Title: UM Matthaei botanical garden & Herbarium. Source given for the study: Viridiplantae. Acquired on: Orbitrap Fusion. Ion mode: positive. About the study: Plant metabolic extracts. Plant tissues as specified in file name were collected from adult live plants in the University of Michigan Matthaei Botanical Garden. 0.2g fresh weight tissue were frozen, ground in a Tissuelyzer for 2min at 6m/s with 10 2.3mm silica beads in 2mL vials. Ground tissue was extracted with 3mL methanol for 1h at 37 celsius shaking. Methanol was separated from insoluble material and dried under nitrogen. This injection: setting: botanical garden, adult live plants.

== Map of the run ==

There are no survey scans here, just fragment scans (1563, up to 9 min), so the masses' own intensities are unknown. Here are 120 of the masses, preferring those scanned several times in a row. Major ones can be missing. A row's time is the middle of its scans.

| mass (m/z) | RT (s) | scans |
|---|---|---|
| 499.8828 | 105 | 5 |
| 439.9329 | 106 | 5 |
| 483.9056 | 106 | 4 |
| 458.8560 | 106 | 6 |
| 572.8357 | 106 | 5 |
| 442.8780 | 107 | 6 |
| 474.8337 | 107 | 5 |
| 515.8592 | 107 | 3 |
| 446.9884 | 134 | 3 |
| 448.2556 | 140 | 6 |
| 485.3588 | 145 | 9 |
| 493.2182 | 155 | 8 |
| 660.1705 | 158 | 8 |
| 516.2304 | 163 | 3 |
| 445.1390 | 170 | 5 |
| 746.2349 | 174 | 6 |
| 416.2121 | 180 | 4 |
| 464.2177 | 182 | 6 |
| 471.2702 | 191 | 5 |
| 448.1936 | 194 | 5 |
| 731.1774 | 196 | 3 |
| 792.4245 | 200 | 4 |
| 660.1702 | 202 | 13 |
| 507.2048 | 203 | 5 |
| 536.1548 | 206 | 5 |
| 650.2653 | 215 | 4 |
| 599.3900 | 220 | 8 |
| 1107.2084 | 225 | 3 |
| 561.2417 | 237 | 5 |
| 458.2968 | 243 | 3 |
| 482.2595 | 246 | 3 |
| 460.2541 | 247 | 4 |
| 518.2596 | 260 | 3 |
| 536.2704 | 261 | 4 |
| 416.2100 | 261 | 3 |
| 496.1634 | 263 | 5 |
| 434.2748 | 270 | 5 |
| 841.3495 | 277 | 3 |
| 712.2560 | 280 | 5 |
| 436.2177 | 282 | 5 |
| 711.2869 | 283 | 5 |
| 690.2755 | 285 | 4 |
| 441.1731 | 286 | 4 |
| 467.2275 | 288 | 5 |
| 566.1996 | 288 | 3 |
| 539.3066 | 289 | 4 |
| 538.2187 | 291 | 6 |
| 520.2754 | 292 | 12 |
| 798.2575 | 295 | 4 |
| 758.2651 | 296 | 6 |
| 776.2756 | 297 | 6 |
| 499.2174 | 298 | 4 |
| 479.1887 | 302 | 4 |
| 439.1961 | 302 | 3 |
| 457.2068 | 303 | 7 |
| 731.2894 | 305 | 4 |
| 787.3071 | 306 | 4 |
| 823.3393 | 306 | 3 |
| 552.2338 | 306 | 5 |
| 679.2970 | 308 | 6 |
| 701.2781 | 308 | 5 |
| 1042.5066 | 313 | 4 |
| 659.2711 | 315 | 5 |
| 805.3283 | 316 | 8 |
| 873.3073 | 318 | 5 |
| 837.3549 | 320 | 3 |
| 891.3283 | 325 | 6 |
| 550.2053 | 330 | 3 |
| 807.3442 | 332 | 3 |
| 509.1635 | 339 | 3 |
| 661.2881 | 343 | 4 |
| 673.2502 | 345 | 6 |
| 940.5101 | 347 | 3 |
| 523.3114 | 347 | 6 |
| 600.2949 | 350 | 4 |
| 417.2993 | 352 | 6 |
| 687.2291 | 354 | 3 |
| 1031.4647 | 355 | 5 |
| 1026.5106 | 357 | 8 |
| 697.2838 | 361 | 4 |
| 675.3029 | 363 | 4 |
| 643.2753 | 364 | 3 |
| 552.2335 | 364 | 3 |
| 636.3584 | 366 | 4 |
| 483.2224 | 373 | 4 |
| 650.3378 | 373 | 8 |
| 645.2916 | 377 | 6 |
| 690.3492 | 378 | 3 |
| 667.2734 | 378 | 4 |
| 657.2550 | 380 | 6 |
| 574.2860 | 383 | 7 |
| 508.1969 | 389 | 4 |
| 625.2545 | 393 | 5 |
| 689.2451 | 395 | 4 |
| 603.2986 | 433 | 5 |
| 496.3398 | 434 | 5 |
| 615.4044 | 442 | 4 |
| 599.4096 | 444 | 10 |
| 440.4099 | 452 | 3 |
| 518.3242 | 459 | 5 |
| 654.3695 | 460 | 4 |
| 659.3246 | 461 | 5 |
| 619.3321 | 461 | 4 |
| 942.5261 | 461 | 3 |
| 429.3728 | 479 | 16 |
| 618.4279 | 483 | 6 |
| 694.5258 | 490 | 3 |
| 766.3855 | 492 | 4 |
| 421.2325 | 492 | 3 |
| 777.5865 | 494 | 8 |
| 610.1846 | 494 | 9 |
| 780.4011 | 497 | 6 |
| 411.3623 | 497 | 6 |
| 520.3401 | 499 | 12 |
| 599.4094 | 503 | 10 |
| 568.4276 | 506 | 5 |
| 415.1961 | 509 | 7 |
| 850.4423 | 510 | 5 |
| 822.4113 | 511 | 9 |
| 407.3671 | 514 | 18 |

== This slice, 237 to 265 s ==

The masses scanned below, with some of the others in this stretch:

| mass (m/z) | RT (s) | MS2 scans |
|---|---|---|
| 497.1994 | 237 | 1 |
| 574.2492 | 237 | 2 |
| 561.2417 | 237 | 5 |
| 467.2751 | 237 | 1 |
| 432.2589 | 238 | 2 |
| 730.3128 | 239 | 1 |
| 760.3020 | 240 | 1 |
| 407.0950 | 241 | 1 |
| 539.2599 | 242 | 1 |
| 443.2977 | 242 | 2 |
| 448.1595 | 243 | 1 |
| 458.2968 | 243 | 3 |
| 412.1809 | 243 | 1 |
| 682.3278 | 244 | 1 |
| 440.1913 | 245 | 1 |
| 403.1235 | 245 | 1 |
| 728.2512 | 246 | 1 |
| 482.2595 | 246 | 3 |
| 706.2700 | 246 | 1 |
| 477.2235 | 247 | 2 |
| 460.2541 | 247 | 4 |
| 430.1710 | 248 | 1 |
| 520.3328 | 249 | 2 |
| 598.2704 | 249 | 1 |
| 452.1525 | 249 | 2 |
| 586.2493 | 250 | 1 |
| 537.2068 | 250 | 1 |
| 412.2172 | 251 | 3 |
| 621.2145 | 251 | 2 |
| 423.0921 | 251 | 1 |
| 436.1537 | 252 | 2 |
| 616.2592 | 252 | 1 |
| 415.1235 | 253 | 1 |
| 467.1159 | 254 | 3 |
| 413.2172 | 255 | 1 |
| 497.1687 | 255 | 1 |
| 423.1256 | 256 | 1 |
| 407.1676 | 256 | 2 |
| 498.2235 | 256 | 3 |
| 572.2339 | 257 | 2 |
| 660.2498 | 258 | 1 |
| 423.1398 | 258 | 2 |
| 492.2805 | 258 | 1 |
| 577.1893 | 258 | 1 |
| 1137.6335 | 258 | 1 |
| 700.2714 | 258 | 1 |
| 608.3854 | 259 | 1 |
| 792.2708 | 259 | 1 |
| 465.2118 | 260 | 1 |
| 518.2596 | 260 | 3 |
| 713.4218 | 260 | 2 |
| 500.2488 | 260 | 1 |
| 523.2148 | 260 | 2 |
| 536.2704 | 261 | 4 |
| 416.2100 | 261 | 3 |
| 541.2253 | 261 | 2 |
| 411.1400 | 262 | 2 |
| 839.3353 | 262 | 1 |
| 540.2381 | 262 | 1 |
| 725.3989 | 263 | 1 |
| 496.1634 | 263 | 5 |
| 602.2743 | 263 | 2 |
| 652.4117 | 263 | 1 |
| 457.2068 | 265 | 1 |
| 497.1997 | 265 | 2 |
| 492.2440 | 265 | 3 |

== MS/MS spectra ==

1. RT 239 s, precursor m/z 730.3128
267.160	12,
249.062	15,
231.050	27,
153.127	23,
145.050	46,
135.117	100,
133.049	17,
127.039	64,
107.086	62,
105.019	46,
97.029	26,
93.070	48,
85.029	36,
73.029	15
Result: Ion C30H52NO19+, likely [M+NH4]+ of C30H48O19; structure open. Confidence 0.91.
Annotated peaks:
m/z 267.160 C15H23O4+
m/z 249.062 C9H13O8+
m/z 231.050 C9H11O7+
m/z 153.127 C10H17O+
m/z 145.050 C6H9O4+
m/z 135.117 C10H15+
m/z 133.049 C5H9O4+
m/z 127.039 C6H7O3+
m/z 107.086 C8H11+
m/z 105.019 C3H5O4+
m/z 97.029 C5H5O2+
m/z 93.070 C7H9+
m/z 85.029 C4H5O2+
m/z 73.029 C3H5O2+

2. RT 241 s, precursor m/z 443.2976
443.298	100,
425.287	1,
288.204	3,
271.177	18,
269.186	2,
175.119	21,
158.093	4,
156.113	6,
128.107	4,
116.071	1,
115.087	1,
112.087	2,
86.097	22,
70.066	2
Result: Ion C20H39N6O5+, likely [M+H]+ of C20H38N6O5; structure open. Confidence 0.97.
Annotated peaks:
m/z 443.298 C20H39N6O5+ (precursor)
m/z 425.287 C20H37N6O4+ (H2O lost)
m/z 288.204 C12H26N5O3+
m/z 271.177 C12H23N4O3+
m/z 269.186 C14H25N2O3+
m/z 175.119 C6H15N4O2+
m/z 158.093 C6H12N3O2+
m/z 156.113 C7H14N3O+
m/z 128.107 C7H14NO+
m/z 116.071 C5H10NO2+
m/z 115.087 C5H11N2O+
m/z 112.087 C5H10N3+
m/z 86.097 C5H12N+
m/z 70.066 C4H8N+

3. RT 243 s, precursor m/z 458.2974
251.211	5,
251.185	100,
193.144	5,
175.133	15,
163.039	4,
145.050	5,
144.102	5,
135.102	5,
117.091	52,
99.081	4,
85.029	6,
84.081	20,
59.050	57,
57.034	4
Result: The ion is C21H40N5O6+. This scan alone may not settle the call. Confidence 0.93.
Annotated peaks:
m/z 251.211 C15H27N2O+
m/z 251.185 C12H27O5+
m/z 193.144 C9H21O4+
m/z 175.133 C9H19O3+
m/z 145.050 C6H9O4+
m/z 144.102 C7H14NO2+
m/z 135.102 C6H15O3+
m/z 117.091 C6H13O2+
m/z 85.029 C4H5O2+
m/z 84.081 C5H10N+
m/z 59.050 C3H7O+
m/z 57.034 C3H5O+

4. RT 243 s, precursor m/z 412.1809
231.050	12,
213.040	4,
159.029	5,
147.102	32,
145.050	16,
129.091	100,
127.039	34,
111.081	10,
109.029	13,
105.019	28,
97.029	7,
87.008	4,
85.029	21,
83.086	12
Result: Ion C16H30NO11+, likely [M+NH4]+ of C16H26O11; structure open. Confidence 0.99.
Annotated peaks:
m/z 159.029 C6H7O5+
m/z 147.102 C7H15O3+
m/z 145.050 C6H9O4+
m/z 129.091 C7H13O2+
m/z 127.039 C6H7O3+
m/z 111.081 C7H11O+
m/z 109.029 C6H5O2+
m/z 105.019 C3H5O4+
m/z 97.029 C5H5O2+
m/z 87.008 C3H3O3+
m/z 85.029 C4H5O2+
m/z 83.086 C6H11+

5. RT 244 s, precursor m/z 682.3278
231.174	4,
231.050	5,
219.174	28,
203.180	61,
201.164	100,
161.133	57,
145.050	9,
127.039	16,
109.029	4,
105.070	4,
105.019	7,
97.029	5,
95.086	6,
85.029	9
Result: Ion C30H52NO16+, likely [M+NH4]+ of C30H48O16; structure open. Confidence 0.98.
Annotated peaks:
m/z 231.174 C16H23O+
m/z 231.050 C9H11O7+
m/z 219.174 C15H23O+
m/z 203.180 C15H23+
m/z 201.164 C15H21+
m/z 161.133 C12H17+
m/z 145.050 C6H9O4+
m/z 127.039 C6H7O3+
m/z 109.029 C6H5O2+
m/z 105.070 C8H9+
m/z 105.019 C3H5O4+
m/z 97.029 C5H5O2+
m/z 95.086 C7H11+
m/z 85.029 C4H5O2+

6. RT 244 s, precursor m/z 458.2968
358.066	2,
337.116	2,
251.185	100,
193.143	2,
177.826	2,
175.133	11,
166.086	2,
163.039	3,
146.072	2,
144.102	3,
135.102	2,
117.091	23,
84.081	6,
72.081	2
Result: The ion is C21H40N5O6+. This scan alone may not settle the call. Confidence 0.93.
Annotated peaks:
m/z 251.185 C12H27O5+
m/z 175.133 C9H19O3+
m/z 117.091 C6H13O2+
m/z 84.081 C5H10N+

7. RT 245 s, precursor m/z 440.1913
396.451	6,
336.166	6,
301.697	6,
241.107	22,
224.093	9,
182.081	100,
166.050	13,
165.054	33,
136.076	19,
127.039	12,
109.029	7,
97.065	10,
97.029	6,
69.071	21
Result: Ion formula probably C21H30NO9+. Confidence 0.81.
Annotated peaks:
m/z 336.166 C14H26NO8+
m/z 241.107 C12H17O5+
m/z 224.093 C11H14NO4+
m/z 182.081 C9H12NO3+
m/z 166.050 C8H8NO3+
m/z 165.054 C9H9O3+
m/z 136.076 C8H10NO+
m/z 127.039 C6H7O3+
m/z 109.029 C6H5O2+
m/z 97.065 C6H9O+
m/z 97.029 C5H5O2+
m/z 69.071 C5H9+

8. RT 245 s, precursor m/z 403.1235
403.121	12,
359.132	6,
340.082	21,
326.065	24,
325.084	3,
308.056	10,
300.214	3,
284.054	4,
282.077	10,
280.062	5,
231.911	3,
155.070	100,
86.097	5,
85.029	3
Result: Ion formula probably C17H23O11+. Another ion of the same compound would help confirm this. Confidence 0.73.
Annotated peaks:
m/z 403.121 C17H23O11+ (precursor)
m/z 155.070 C8H11O3+

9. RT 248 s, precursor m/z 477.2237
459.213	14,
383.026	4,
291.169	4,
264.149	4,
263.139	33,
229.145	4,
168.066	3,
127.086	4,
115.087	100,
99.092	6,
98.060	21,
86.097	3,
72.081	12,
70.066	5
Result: Ion C24H33N2O8+, likely [M+H]+ of C24H32N2O8; structure open. Confidence 0.89.
Annotated peaks:
m/z 459.213 C24H31N2O7+ (H2O lost)
m/z 263.139 C14H19N2O3+
m/z 115.087 C5H11N2O+
m/z 99.092 C5H11N2+
m/z 98.060 C5H8NO+
m/z 72.081 C4H10N+
m/z 70.066 C4H8N+

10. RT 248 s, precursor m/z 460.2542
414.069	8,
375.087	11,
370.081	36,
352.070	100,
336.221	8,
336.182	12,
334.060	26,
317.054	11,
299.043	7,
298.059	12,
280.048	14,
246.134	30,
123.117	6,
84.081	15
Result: Ion formula probably C22H38NO9+. This scan alone may not settle the call. Much of the strong signal is not assigned to this ion.

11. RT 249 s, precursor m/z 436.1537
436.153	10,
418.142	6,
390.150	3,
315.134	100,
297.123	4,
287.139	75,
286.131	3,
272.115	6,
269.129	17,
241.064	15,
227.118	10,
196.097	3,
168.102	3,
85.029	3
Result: Ion formula probably C20H26N3O6S+. Confidence 0.66.
Annotated peaks:
m/z 436.153 C20H26N3O6S+ (precursor)
m/z 315.134 C17H19N2O4+
m/z 297.123 C17H17N2O3+
m/z 287.139 C16H19N2O3+
m/z 269.129 C16H17N2O2+
m/z 227.118 C14H15N2O+

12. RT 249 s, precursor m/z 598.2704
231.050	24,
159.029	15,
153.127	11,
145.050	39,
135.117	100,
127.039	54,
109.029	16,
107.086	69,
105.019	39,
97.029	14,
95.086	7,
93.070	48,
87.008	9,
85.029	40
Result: Ion C25H44NO15+, likely [M+NH4]+ of C25H40O15; structure open. Confidence 0.99.
Annotated peaks:
m/z 231.050 C9H11O7+
m/z 159.029 C6H7O5+
m/z 153.127 C10H17O+
m/z 145.050 C6H9O4+
m/z 135.117 C10H15+
m/z 127.039 C6H7O3+
m/z 109.029 C6H5O2+
m/z 107.086 C8H11+
m/z 105.019 C3H5O4+
m/z 97.029 C5H5O2+
m/z 95.086 C7H11+
m/z 93.070 C7H9+
m/z 87.008 C3H3O3+
m/z 85.029 C4H5O2+

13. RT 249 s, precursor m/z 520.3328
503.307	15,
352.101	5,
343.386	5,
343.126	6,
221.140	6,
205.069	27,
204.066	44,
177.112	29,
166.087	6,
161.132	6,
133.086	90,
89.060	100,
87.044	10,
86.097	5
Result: The ion is C22H50NO12+. Confidence 0.98. Likely class: Organooxygen compounds.
Annotated peaks:
m/z 503.307 C22H47O12+ (NH3 lost)
m/z 221.140 C10H21O5+
m/z 204.066 C11H10NO3+
m/z 177.112 C8H17O4+
m/z 166.087 C9H12NO2+
m/z 161.132 C12H17+
m/z 133.086 C6H13O3+
m/z 89.060 C4H9O2+
m/z 87.044 C4H7O2+

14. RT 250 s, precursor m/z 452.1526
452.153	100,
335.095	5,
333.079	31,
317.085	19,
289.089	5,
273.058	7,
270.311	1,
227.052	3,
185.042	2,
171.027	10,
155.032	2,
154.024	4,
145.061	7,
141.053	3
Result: Ion C19H27NNaO10+, likely [M+Na]+ of C19H27NO10; structure open. Confidence 0.91.
Annotated peaks:
m/z 452.153 C19H27NNaO10+ (precursor)
m/z 335.095 C11H20NaO10+
m/z 333.079 C11H18NaO10+
m/z 317.085 C11H18NaO9+
m/z 289.089 C10H18NaO8+
m/z 273.058 C9H14NaO8+
m/z 227.052 C8H12NaO6+
m/z 185.042 C6H10NaO5+
m/z 171.027 C5H8NaO5+
m/z 155.032 C5H8NaO4+
m/z 141.053 C5H10NaO3+

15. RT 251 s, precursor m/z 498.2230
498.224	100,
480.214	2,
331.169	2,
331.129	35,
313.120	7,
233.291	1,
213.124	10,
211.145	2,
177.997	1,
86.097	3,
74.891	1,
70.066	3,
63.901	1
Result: Ion C26H32N3O7+, likely [M+H]+ of C26H31N3O7; structure open. Confidence 0.85.
Annotated peaks:
m/z 498.224 C26H32N3O7+ (precursor)
m/z 480.214 C26H30N3O6+ (H2O lost)
m/z 331.169 C23H23O2+
m/z 331.129 C17H19N2O5+
m/z 313.120 C17H17N2O4+
m/z 213.124 C10H17N2O3+
m/z 211.145 C11H19N2O2+
m/z 86.097 C5H12N+
m/z 70.066 C4H8N+
Ranked candidates for C26H31N3O7 [M+H]+:
CCOC(=O)c1[nH]c(C)c(C(O)=C2C(=O)C(=O)N(CCN(C)C)C2c2ccc(C(=O)OC)cc2)c1C 48%
none of these 52%

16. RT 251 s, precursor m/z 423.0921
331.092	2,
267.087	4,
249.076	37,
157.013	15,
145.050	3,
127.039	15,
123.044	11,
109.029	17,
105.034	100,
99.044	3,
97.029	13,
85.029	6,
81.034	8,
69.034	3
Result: Ion C19H19O11+, likely [M+H]+ of C19H18O11; structure open. Confidence 0.98.
Annotated peaks:
m/z 267.087 C13H15O6+
m/z 249.076 C13H13O5+
m/z 157.013 C6H5O5+
m/z 127.039 C6H7O3+
m/z 123.044 C7H7O2+
m/z 109.029 C6H5O2+
m/z 105.034 C7H5O+
m/z 97.029 C5H5O2+
m/z 85.029 C4H5O2+
m/z 81.034 C5H5O+
Ranked candidates for C19H18O11 [M+H]+:
O=C(OCC1OC(Oc2c(C(=O)O)occc2=O)C(O)C(O)C1O)c1ccccc1 (in silico) 20%
none of these 80%

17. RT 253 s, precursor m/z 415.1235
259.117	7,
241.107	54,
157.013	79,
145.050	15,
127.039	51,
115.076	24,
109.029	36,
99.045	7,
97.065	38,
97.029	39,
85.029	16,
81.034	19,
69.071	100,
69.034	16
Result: The ion is C18H23O11+. Confidence 0.93.
Annotated peaks:
m/z 259.117 C12H19O6+
m/z 241.107 C12H17O5+
m/z 157.013 C6H5O5+
m/z 145.050 C6H9O4+
m/z 127.039 C6H7O3+
m/z 115.076 C6H11O2+
m/z 109.029 C6H5O2+
m/z 99.045 C5H7O2+
m/z 97.065 C6H9O+
m/z 97.029 C5H5O2+
m/z 85.029 C4H5O2+
m/z 81.034 C5H5O+
m/z 69.071 C5H9+
m/z 69.034 C4H5O+

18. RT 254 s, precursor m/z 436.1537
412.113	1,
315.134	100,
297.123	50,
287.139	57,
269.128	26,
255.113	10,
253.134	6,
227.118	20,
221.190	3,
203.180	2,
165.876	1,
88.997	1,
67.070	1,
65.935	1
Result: Ion formula probably C20H26N3O6S+. Confidence 0.66.
Annotated peaks:
m/z 315.134 C17H19N2O4+
m/z 297.123 C17H17N2O3+
m/z 287.139 C16H19N2O3+
m/z 269.128 C16H17N2O2+
m/z 255.113 C15H15N2O2+
m/z 253.134 C16H17N2O+
m/z 227.118 C14H15N2O+

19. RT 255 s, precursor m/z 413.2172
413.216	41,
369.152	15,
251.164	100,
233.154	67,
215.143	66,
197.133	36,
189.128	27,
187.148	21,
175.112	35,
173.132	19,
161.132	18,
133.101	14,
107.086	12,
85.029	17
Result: Ion C21H33O8+, likely [M+H]+ of C21H32O8; structure open. Confidence 0.92. Likely class: Prenol lipids.
Annotated peaks:
m/z 413.216 C21H33O8+ (precursor)
m/z 251.164 C15H23O3+
m/z 233.154 C15H21O2+
m/z 215.143 C15H19O+
m/z 197.133 C15H17+
m/z 189.128 C13H17O+
m/z 187.148 C14H19+
m/z 175.112 C12H15O+
m/z 173.132 C13H17+
m/z 161.132 C12H17+
m/z 133.101 C10H13+
m/z 107.086 C8H11+
m/z 85.029 C4H5O2+

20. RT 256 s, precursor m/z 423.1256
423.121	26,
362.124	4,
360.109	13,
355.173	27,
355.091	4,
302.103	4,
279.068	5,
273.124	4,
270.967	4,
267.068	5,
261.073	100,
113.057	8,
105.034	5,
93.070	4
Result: Ion formula probably C18H24NaO10+. Confidence 0.64.
Annotated peaks:
m/z 279.068 C8H16NaO9+
m/z 267.068 C7H16NaO9+
m/z 261.073 C12H14NaO5+
m/z 113.057 C4H10NaO2+
m/z 105.034 C7H5O+

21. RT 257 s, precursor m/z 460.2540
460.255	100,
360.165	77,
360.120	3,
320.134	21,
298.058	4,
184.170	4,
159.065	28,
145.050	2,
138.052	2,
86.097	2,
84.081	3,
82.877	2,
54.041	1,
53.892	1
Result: Ion C22H38NO9+, likely [M+H]+ of C22H37NO9; structure open. Confidence 0.77.
Annotated peaks:
m/z 460.255 C22H38NO9+ (precursor)
m/z 360.165 C16H26NO8+
m/z 320.134 C13H22NO8+
m/z 184.170 C11H22NO+
m/z 159.065 C7H11O4+
m/z 84.081 C5H10N+
Ranked candidates for C22H37NO9 [M+H]+:
COC(=O)CCC(=O)OCCOC(=O)CCC(=O)OCCN1C(C)(C)CC(O)CC1(C)C (in silico) 18%
none of these 82%

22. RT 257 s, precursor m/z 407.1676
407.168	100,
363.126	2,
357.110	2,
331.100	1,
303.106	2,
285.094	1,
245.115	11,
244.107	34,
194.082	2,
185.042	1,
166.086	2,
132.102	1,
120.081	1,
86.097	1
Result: Ion C19H28NaO8+, likely [M+Na]+ of C19H28O8; structure open. Confidence 0.96.
Annotated peaks:
m/z 407.168 C19H28NaO8+ (precursor)
m/z 303.106 C11H20NaO8+
m/z 245.115 C13H18NaO3+
m/z 244.107 C13H17NaO3+•

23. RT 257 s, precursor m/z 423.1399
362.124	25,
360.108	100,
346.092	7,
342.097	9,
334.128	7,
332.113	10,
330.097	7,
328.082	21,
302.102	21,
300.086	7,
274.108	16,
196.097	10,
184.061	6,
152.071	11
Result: Ion formula probably C19H23N2O9+. Confidence 0.63.
Annotated peaks:
m/z 362.124 C18H20NO7+ (CH3NO2 lost)
m/z 360.108 C18H18NO7+ (CH5NO2 lost)
m/z 346.092 C17H16NO7+ (C2H7NO2 lost)
m/z 342.097 C18H16NO6+
m/z 334.128 C17H20NO6+ (C2H3NO3 lost)
m/z 332.113 C17H18NO6+ (C2H5NO3 lost)
m/z 330.097 C17H16NO6+ (C2H7NO3 lost)
m/z 328.082 C17H14NO6+
m/z 302.102 C16H16NO5+
m/z 300.086 C16H14NO5+
m/z 274.108 C15H16NO4+
m/z 196.097 C10H14NO3+
m/z 184.061 C8H10NO4+
m/z 152.071 C8H10NO2+

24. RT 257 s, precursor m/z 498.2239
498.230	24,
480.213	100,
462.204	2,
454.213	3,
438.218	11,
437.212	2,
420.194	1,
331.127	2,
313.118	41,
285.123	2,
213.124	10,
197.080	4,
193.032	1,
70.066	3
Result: Ion formula probably C26H32N3O7+. Confidence 0.51.
Annotated peaks:
m/z 498.230 C26H32N3O7+ (precursor)
m/z 480.213 C26H30N3O6+ (H2O lost)
m/z 313.118 C17H17N2O4+
m/z 213.124 C10H17N2O3+
m/z 197.080 C10H13O4+

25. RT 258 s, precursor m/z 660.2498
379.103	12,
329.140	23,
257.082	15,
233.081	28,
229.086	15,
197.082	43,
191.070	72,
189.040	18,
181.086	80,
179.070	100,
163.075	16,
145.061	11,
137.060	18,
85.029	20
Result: Ion C29H42NO16+, likely [M+NH4]+ of C29H38O16; structure open. Confidence 0.99.
Annotated peaks:
m/z 379.103 C18H19O9+
m/z 257.082 C15H13O4+
m/z 233.081 C13H13O4+
m/z 229.086 C14H13O3+
m/z 197.082 C10H13O4+
m/z 191.070 C11H11O3+
m/z 189.040 C7H9O6+
m/z 181.086 C10H13O3+
m/z 179.070 C10H11O3+
m/z 163.075 C10H11O2+
m/z 137.060 C8H9O2+
m/z 85.029 C4H5O2+

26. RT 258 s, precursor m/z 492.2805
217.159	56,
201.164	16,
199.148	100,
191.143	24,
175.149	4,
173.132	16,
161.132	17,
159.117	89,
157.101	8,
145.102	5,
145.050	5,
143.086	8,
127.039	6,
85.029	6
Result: Ion C23H42NO10+, likely [M+NH4]+ of C23H38O10; structure open. Confidence 0.98. Likely class: Prenol lipids.
Annotated peaks:
m/z 217.159 C15H21O+
m/z 201.164 C15H21+
m/z 199.148 C15H19+
m/z 191.143 C13H19O+
m/z 175.149 C13H19+
m/z 173.132 C13H17+
m/z 161.132 C12H17+
m/z 159.117 C12H15+
m/z 157.101 C12H13+
m/z 145.102 C11H13+
m/z 145.050 C6H9O4+
m/z 143.086 C11H11+
m/z 127.039 C6H7O3+
m/z 85.029 C4H5O2+

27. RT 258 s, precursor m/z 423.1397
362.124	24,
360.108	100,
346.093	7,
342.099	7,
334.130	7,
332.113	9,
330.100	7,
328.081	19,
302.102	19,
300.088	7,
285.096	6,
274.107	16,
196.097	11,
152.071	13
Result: Ion formula probably C19H23N2O9+. Confidence 0.63.
Annotated peaks:
m/z 362.124 C18H20NO7+ (CH3NO2 lost)
m/z 360.108 C18H18NO7+ (CH5NO2 lost)
m/z 346.093 C17H16NO7+ (C2H7NO2 lost)
m/z 334.130 C17H20NO6+ (C2H3NO3 lost)
m/z 332.113 C17H18NO6+ (C2H5NO3 lost)
m/z 328.081 C17H14NO6+
m/z 302.102 C16H16NO5+
m/z 274.107 C15H16NO4+
m/z 196.097 C10H14NO3+
m/z 152.071 C8H10NO2+

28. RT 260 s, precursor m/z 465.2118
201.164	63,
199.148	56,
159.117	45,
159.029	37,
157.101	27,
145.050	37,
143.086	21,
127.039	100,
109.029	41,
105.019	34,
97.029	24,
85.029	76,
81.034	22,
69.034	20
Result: The ion is C24H33O9+. Confidence 0.99. Likely class: Prenol lipids.
Annotated peaks:
m/z 201.164 C15H21+
m/z 199.148 C15H19+
m/z 159.117 C12H15+
m/z 159.029 C6H7O5+
m/z 157.101 C12H13+
m/z 145.050 C6H9O4+
m/z 143.086 C11H11+
m/z 127.039 C6H7O3+
m/z 109.029 C6H5O2+
m/z 105.019 C3H5O4+
m/z 97.029 C5H5O2+
m/z 85.029 C4H5O2+
m/z 81.034 C5H5O+
m/z 69.034 C4H5O+

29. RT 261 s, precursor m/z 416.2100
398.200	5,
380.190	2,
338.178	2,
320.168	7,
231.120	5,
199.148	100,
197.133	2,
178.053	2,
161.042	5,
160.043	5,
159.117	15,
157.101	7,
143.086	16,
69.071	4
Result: Formula candidates: C20H34NO6S+ 0.90. Under C20H34NO6S+: assigned product ions: 398.200 C20H32NO5S+, 320.168 C18H26NO2S+, 199.148 C15H19+, 161.042 C10H9S+, 160.043 C6H10NO2S+, 159.117 C12H15+, 157.101 C12H13+, 143.086 C11H11+.

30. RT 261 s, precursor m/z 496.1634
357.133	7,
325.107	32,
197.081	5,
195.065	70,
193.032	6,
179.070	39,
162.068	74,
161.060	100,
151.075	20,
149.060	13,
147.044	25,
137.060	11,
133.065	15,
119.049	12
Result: Formula candidates: C23H30NO9S+ 0.77. Under C23H30NO9S+: assigned ions: 357.133 C20H21O6+, 325.107 C19H17O5+, 197.081 C10H13O4+, 195.065 C10H11O4+, 193.032 C10H9O2S+, 179.070 C10H11O3+, 161.060 C10H9O2+, 151.075 C9H11O2+, 149.060 C9H9O2+, 147.044 C9H7O2+, 137.060 C8H9O2+, 133.065 C9H9O+, 119.049 C8H7O+.

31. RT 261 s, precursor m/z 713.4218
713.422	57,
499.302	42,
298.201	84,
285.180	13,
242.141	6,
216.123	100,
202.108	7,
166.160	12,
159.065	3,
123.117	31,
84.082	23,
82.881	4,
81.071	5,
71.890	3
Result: Ion formula probably C36H61N2O12+. Confidence 0.67.
Annotated peaks:
m/z 713.422 C36H61N2O12+ (precursor)
m/z 499.302 C25H43N2O8+
m/z 298.201 C16H28NO4+
m/z 285.180 C14H25N2O4+
m/z 216.123 C10H18NO4+
m/z 202.108 C9H16NO4+
m/z 166.160 C11H20N+
m/z 123.117 C9H15+
m/z 84.082 C5H10N+
m/z 81.071 C6H9+

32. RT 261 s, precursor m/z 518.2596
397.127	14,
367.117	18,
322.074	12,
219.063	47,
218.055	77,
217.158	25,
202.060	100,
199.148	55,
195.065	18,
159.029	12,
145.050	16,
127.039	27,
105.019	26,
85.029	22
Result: The ion is C24H40NO11+. This scan alone may not settle the call.

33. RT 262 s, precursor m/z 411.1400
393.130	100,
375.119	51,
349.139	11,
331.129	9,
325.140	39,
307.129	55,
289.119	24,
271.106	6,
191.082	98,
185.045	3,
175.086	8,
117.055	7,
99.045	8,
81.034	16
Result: Ion C18H23N2O9+, likely [M+H]+ of C18H22N2O9; structure open. Confidence 0.98.
Annotated peaks:
m/z 393.130 C18H21N2O8+ (H2O lost)
m/z 375.119 C18H19N2O7+ (2 H2O lost)
m/z 349.139 C17H21N2O6+ (CH2O3 lost)
m/z 331.129 C17H19N2O5+ (CH4O4 lost)
m/z 325.140 C15H21N2O6+ (C3H2O3 lost)
m/z 307.129 C15H19N2O5+
m/z 289.119 C15H17N2O4+
m/z 191.082 C10H11N2O2+
m/z 175.086 C10H11N2O+
m/z 117.055 C5H9O3+
m/z 99.045 C5H7O2+
m/z 81.034 C5H5O+
Ranked candidates for C18H22N2O9 [M+H]+:
Cc1cc2[nH]c(=O)c(=O)n(CC(O)C(O)C(O)COC(=O)CC(=O)O)c2cc1C (in silico) 19%
none of these 81%

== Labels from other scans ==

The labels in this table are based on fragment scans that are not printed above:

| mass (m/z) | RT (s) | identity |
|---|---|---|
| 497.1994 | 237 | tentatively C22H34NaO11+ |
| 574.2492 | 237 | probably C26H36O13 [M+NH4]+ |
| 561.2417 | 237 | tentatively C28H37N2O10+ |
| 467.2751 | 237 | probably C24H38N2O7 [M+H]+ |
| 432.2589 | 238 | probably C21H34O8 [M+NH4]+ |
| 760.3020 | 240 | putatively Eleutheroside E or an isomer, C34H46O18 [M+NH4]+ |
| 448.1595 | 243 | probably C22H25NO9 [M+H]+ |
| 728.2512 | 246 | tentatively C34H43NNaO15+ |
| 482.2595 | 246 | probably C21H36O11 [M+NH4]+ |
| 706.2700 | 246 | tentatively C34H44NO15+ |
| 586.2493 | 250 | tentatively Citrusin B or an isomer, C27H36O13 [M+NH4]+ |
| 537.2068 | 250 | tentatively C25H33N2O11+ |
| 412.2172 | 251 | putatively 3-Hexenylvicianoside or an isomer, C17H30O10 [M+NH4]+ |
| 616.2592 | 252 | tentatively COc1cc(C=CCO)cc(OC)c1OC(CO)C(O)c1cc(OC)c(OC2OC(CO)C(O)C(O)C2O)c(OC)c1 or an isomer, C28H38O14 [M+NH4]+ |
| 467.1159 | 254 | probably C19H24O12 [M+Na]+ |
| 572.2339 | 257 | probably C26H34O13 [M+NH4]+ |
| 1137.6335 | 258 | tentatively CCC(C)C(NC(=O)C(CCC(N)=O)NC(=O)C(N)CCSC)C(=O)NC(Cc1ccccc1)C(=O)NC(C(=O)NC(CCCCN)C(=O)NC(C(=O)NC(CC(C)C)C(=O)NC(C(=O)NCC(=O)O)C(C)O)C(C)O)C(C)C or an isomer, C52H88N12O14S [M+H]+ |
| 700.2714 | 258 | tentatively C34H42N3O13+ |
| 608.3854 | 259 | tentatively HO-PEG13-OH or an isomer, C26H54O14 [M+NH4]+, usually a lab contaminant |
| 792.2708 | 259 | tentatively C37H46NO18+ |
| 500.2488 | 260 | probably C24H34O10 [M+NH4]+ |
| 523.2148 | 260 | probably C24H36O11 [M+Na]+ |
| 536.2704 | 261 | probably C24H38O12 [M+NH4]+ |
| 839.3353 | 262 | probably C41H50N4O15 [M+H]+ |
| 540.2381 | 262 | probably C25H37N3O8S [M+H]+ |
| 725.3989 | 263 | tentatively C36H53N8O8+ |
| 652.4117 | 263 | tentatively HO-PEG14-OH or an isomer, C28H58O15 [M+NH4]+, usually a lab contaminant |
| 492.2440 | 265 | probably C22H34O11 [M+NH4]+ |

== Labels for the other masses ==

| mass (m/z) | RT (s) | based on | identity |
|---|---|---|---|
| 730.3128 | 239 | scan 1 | probably C30H48O19 [M+NH4]+ |
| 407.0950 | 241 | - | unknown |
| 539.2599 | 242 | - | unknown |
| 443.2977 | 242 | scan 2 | probably C20H38N6O5 [M+H]+ |
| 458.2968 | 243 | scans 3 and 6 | probably C21H40N5O6+ |
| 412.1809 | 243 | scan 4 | probably C16H26O11 [M+NH4]+ |
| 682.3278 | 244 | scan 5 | probably C30H48O16 [M+NH4]+ |
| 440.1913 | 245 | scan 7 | tentatively C21H30NO9+ |
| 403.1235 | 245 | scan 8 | tentatively C17H23O11+ |
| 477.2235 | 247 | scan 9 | probably C24H32N2O8 [M+H]+ |
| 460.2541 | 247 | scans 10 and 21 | probably C22H37NO9 [M+H]+ |
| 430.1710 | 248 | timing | probably [M+H]+ of the molecule that gives 452.1525 (C19H27NO10) |
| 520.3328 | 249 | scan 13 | C22H50NO12+ |
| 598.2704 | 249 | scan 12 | probably C25H40O15 [M+NH4]+ |
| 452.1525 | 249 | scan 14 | probably C19H27NO10 [M+Na]+ |
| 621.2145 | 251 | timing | probably [M+Na]+ of the molecule that gives 616.2592 (C28H38O14) |
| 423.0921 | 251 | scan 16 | probably C19H18O11 [M+H]+ |
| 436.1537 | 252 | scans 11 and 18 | tentatively C20H26N3O6S+ |
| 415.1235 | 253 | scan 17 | C18H23O11+ |
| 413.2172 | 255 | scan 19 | probably C21H32O8 [M+H]+ |
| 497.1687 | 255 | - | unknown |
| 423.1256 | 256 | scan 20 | tentatively C18H24NaO10+ |
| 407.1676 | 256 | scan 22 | probably C19H28O8 [M+Na]+ |
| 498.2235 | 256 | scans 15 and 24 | probably C26H31N3O7 [M+H]+ |
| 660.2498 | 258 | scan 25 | probably C29H38O16 [M+NH4]+ |
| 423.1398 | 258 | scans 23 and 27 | tentatively C19H23N2O9+ |
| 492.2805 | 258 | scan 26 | probably C23H38O10 [M+NH4]+ |
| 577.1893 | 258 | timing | probably [M+Na]+ of the molecule that gives 572.2339 (C26H34O13) |
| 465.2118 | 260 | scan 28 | C24H33O9+ |
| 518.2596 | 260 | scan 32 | probably C24H40NO11+ |
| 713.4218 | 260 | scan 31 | tentatively C36H61N2O12+ |
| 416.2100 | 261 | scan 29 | unknown |
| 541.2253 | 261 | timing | probably [M+Na]+ of the molecule that gives 536.2704 (C24H38O12) |
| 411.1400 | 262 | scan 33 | probably C18H22N2O9 [M+H]+ |
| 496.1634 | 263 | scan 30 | unknown |
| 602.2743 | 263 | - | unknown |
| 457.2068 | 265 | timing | probably [M+H-H2O]+ of the molecule that gives 492.2440 (C22H34O11) |
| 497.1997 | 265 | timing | probably [M+Na]+ of the molecule that gives 492.2440 (C22H34O11) |

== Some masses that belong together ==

- At 249 s, 2 masses probably come from one molecule, C19H27NO10: 452.1525 [M+Na]+ and 430.1710 [M+H]+.
- At 252 s, 2 masses probably come from one molecule, tentatively COc1cc(C=CCO)cc(OC)c1OC(CO)C(O)c1cc(OC)c(OC2OC(CO)C(O)C(O)C2O)c(OC)c1 or an isomer (C28H38O14): 616.2592 [M+NH4]+ and 621.2145 [M+Na]+.
- At 257 s, 2 masses probably come from one molecule, C26H34O13: 572.2339 [M+NH4]+ and 577.1893 [M+Na]+.
- At 261 s, 2 masses probably come from one molecule, C24H38O12: 536.2704 [M+NH4]+ and 541.2253 [M+Na]+.
- At 265 s, 3 masses probably come from one molecule, C22H34O11: 492.2440 [M+NH4]+, 497.1997 [M+Na]+ and 457.2068 [M+H-H2O]+.